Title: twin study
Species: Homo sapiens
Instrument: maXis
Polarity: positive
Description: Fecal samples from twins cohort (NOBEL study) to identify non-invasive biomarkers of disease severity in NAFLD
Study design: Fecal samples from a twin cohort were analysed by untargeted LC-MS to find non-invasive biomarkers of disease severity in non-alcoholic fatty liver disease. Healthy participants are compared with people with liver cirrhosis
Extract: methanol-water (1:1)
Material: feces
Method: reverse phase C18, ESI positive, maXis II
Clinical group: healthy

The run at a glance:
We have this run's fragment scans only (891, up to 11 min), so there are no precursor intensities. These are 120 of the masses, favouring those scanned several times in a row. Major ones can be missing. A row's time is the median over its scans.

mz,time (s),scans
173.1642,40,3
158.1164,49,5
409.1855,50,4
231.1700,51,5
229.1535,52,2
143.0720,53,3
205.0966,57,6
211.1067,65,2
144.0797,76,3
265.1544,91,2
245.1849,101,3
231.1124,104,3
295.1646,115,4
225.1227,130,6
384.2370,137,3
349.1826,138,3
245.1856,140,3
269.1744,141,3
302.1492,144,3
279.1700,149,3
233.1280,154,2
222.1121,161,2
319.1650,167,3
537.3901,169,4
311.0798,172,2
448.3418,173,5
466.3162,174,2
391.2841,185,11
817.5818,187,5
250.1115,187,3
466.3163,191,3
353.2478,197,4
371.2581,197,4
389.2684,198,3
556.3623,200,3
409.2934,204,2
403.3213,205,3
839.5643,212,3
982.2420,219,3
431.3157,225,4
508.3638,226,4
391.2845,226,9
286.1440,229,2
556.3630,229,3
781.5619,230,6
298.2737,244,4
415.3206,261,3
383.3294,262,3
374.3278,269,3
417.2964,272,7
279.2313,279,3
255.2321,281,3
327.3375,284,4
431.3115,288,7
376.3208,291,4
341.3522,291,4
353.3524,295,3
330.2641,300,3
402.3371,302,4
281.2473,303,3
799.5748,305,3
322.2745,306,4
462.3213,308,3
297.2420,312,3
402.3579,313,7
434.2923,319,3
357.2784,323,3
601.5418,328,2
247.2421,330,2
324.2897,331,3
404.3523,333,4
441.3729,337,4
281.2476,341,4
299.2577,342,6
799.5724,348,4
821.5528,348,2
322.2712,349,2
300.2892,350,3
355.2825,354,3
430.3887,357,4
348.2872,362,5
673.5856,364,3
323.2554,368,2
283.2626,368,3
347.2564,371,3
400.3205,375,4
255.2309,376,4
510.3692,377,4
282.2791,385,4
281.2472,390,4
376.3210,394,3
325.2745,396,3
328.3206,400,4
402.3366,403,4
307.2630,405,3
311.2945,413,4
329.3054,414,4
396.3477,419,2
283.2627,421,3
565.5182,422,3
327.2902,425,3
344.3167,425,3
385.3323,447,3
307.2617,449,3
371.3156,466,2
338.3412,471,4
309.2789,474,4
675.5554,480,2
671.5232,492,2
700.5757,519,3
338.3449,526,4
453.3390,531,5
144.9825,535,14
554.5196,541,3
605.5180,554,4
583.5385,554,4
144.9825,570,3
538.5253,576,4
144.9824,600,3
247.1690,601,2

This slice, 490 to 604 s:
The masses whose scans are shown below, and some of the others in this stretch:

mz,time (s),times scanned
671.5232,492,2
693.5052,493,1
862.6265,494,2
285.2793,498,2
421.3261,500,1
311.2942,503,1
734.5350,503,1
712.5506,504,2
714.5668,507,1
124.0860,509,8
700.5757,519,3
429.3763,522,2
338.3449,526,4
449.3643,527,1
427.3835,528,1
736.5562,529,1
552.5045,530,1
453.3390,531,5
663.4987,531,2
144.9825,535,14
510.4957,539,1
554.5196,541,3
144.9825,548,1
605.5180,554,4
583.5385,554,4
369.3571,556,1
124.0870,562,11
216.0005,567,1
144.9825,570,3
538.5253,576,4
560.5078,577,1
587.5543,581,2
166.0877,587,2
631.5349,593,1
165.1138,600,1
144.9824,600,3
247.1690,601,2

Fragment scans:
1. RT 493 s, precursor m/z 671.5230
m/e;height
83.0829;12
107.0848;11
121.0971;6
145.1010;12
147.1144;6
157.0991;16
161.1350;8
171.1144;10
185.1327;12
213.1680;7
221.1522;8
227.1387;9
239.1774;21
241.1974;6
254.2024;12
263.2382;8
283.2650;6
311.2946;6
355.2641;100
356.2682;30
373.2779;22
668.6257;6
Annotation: The ion is C42H71O6+. This scan alone may not settle the call.

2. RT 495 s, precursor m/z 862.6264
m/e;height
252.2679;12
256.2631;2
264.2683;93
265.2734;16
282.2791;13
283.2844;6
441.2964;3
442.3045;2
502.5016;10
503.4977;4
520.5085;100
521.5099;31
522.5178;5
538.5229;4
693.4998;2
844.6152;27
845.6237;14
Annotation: C46H87NO13, seen as [M+H]+: Hex2Cer 18:1;O2/16:0.
Fragment ions:
  844.6152 = C46H86NO12+
  522.5178 = C34H68NO2+
  520.5085 = C34H66NO2+
  282.2791 = C18H36NO+
  264.2683 = C18H34N+
  256.2631 = C16H34NO+
  252.2679 = C17H34N+

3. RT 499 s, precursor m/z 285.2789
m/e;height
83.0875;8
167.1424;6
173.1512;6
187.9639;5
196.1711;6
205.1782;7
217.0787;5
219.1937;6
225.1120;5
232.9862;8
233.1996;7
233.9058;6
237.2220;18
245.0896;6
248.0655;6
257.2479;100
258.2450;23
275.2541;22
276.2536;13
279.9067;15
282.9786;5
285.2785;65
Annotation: The ion is C18H37O2+.

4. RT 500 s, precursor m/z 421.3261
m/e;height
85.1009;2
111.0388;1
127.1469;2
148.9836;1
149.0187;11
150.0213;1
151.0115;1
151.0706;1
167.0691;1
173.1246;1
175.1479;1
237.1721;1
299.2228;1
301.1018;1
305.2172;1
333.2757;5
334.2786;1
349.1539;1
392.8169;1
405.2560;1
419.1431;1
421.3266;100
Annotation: Best ion formula, uncertain: C24H46NaO4+. This ion alone may not settle the call.

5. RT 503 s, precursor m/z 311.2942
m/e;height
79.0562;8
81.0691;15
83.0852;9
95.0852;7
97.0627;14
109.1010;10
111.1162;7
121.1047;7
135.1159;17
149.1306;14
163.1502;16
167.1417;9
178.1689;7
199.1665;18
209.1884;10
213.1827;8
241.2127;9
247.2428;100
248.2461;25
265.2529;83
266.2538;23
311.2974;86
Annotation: Fragments with one fitting formula: 111.1162 C8H15+, 109.1010 C8H13+, 95.0852 C7H11+, 83.0852 C6H11+, 81.0691 C6H9+.

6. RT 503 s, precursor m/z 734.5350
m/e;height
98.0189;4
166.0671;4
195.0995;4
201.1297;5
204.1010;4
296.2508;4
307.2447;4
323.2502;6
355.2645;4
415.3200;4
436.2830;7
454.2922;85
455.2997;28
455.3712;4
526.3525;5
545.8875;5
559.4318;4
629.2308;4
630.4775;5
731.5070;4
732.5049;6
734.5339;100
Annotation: C44H73NNaO6+; most likely C44H73NO6 as [M+Na]+. No structure assigned. This ion alone may not settle the call.
Fragment ions:
  734.5339 = C44H73NNaO6+ (precursor)
  526.3525 = C32H48NO5+
  436.2830 = C28H38NO3+
  415.3200 = C27H43O3+
  307.2447 = C16H35O5+
  204.1010 = C12H14NO2+
  195.0995 = C11H15O3+

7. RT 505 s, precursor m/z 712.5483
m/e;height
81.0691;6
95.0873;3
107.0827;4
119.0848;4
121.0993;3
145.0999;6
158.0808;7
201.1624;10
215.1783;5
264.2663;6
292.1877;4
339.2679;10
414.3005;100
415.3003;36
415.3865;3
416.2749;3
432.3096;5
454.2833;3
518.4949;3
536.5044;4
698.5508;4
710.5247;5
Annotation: Elutes with scan 6, and the two masses fit one molecule, C44H73NO6, as [M+Na]+ there and [M+H]+ here. So this ion is probably C44H74NO6+.
Structure candidates for C44H73NO6 [M+H]+, most likely first:
  CCCCCC=CCC=CCCCCCCCC(=O)OC1CCC2(C)C(CCC3C2CC(O)C2(C)C(C(C)CCC(=O)NCC(=O)O)CCC32)C1: 48%
  none of these: 52%
Fragment ions:
  432.3096 = C26H42NO4+
  415.3003 = C23H43O6+
  414.3005 = C26H40NO3+
  339.2679 = C24H35O+
  264.2663 = C18H34N+
  215.1783 = C16H23+
  201.1624 = C15H21+
  158.0808 = C7H12NO3+
  145.0999 = C11H13+
  81.0691 = C6H9+

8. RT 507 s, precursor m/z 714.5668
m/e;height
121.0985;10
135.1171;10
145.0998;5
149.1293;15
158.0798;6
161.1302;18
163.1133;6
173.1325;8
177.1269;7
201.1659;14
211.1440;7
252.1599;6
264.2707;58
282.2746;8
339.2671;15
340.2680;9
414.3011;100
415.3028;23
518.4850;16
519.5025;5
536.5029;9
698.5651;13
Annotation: The ion is C44H76NO6+. This scan alone may not settle the call.

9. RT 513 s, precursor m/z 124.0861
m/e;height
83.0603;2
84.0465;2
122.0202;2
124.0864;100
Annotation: The ion is C6H10N3+. This scan alone may not settle the call.

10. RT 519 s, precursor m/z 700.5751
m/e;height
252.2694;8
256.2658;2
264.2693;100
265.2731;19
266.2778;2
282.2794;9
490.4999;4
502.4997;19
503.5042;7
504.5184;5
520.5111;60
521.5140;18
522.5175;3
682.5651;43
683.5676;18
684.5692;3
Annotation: Lipid: HexCer 18:1;O2/16:0 (C40H77NO8, [M+H]+).
Fragment ions:
  282.2794 = C18H36NO+

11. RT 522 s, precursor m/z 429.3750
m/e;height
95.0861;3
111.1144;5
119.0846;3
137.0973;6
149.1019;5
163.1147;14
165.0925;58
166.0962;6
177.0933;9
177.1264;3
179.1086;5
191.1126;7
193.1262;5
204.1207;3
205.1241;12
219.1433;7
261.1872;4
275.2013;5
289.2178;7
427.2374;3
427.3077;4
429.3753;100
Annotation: Fragments with one fitting formula: 119.0846 C9H11+, 95.0861 C7H11+.

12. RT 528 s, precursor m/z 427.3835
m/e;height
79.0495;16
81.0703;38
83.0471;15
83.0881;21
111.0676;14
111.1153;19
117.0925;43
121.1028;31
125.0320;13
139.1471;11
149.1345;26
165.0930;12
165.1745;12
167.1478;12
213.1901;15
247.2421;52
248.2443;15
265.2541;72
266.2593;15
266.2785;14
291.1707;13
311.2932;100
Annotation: Fragments with one fitting formula: 139.1471 C10H19+, 111.1153 C8H15+, 81.0703 C6H9+.

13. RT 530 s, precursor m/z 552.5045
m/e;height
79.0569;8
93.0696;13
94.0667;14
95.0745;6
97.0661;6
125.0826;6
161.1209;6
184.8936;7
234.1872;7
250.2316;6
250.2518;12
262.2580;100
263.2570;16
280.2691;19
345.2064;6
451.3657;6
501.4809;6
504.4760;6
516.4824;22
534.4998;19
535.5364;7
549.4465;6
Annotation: Losses from the precursor: 2 H2O to 516.4824. Fragments with one fitting formula: 93.0696 C7H9+.

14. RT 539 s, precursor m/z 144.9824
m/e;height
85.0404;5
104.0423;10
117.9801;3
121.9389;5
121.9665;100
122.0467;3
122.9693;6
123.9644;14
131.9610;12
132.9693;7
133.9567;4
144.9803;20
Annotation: Reads as inorganic or metal-containing ion.

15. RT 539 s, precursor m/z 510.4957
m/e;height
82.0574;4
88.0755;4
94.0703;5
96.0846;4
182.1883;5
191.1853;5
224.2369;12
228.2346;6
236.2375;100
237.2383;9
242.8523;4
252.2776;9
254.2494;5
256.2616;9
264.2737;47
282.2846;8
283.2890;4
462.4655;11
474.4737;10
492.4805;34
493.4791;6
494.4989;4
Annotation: Losses from the precursor: H2O to 492.4805, 2 H2O to 474.4737.

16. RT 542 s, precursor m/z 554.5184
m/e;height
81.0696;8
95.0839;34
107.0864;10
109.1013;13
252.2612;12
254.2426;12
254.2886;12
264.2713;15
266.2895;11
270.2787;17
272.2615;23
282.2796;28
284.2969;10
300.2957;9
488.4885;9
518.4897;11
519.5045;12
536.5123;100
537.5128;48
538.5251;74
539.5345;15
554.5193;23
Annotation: Reads as inorganic or metal-containing ion. This scan alone may not settle the call.

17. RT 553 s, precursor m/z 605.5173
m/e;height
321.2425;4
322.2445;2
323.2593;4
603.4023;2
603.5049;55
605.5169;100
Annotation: Best ion formula, uncertain: C37H70N2O2P+. This scan alone may not settle the call.

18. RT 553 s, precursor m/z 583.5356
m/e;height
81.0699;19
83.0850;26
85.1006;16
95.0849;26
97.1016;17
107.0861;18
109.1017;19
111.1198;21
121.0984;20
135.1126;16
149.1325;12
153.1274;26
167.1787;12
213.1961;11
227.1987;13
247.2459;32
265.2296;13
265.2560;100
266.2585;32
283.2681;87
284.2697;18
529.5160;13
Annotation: Fragments with one fitting formula: 167.1787 C12H23+, 153.1274 C10H17O+, 149.1325 C11H17+, 109.1017 C8H13+, 107.0861 C8H11+, 97.1016 C7H13+, 95.0849 C7H11+, 85.1006 C6H13+, 83.0850 C6H11+, 81.0699 C6H9+.

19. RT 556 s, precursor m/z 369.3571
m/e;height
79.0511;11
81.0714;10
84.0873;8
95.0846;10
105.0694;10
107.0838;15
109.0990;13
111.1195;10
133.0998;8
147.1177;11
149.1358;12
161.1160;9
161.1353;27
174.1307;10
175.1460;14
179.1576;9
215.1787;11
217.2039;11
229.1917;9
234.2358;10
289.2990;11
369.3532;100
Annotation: Fragments with one fitting formula: 133.0998 C10H13+, 105.0694 C8H9+, 95.0846 C7H11+.

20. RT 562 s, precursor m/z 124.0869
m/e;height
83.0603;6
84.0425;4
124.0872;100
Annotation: The ion is C6H10N3+. This scan alone may not settle the call.
Fragment ions:
  124.0872 = C6H10N3+ (precursor)
  83.0603 = C4H7N2+

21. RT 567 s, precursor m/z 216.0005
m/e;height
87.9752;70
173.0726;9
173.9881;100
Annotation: Best ion formula, uncertain: C8H11BrNO+. This scan alone may not settle the call. Some main peaks are unassigned, so the spectrum may be mixed.

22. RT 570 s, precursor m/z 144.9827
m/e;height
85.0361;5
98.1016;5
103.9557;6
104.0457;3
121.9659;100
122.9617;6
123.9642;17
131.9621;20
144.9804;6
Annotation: Reads as inorganic or metal-containing ion.

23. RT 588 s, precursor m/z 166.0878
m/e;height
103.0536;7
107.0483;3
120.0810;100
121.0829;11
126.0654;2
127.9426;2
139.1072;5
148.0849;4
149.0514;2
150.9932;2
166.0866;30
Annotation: Losses from the precursor: CH2O2 to 120.0810. Fragments with one fitting formula: 120.0810 C8H10N+.

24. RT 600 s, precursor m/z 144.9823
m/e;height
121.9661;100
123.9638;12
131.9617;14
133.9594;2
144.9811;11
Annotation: Reads as inorganic or metal-containing ion.

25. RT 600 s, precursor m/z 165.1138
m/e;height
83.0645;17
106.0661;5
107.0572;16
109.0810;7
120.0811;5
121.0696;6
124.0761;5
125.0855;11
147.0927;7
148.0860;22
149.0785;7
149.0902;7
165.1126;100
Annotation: The ion is C8H13N4+. This scan alone may not settle the call.

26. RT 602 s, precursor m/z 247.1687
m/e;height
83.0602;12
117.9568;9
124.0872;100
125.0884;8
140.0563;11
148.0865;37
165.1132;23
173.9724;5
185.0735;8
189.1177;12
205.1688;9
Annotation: Best ion formula, uncertain: C12H19N6+.
Fragment ions:
  165.1132 = C8H13N4+
  148.0865 = C8H10N3+
  124.0872 = C6H10N3+
  83.0602 = C4H7N2+

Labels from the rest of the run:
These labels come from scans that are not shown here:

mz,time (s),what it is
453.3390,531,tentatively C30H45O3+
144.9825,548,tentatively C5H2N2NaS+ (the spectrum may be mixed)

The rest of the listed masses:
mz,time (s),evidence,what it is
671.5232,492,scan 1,probably C42H71O6+
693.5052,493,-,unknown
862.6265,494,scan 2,"putatively Hex2Cer 18:1;O2/16:0, C46H87NO13 [M+H]+"
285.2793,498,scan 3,probably C18H37O2+
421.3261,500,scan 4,tentatively C24H46NaO4+
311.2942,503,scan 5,unknown
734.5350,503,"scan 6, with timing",probably [M+Na]+ of the molecule that gives 712.5506 (C44H73NO6)
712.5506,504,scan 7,probably C44H73NO6 [M+H]+
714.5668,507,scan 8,probably C44H76NO6+
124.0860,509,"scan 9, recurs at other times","probably C6H10N3+ (perhaps background, or a peak's tail)"
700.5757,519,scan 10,"HexCer 18:1;O2/16:0, C40H77NO8 [M+H]+"
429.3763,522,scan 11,unknown
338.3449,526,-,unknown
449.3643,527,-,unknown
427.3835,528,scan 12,unknown
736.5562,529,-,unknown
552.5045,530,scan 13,unknown
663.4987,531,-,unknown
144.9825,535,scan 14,probably an inorganic or metal-containing ion
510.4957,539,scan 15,unknown
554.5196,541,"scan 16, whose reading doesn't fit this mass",unknown
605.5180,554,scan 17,tentatively C37H70N2O2P+
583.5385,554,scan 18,unknown
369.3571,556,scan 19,unknown
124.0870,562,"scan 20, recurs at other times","probably C6H10N3+ (perhaps background, or a peak's tail)"
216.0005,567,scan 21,tentatively C8H11BrNO+ (the spectrum may be mixed)
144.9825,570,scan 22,probably an inorganic or metal-containing ion
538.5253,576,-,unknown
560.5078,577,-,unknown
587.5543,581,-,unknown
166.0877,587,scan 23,unknown
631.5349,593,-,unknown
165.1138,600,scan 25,probably C8H13N4+
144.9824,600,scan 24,probably an inorganic or metal-containing ion
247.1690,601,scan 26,tentatively C12H19N6+

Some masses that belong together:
- At 504 s, 2 masses probably come from one molecule, C44H73NO6: 712.5506 [M+H]+ and 734.5350 [M+Na]+.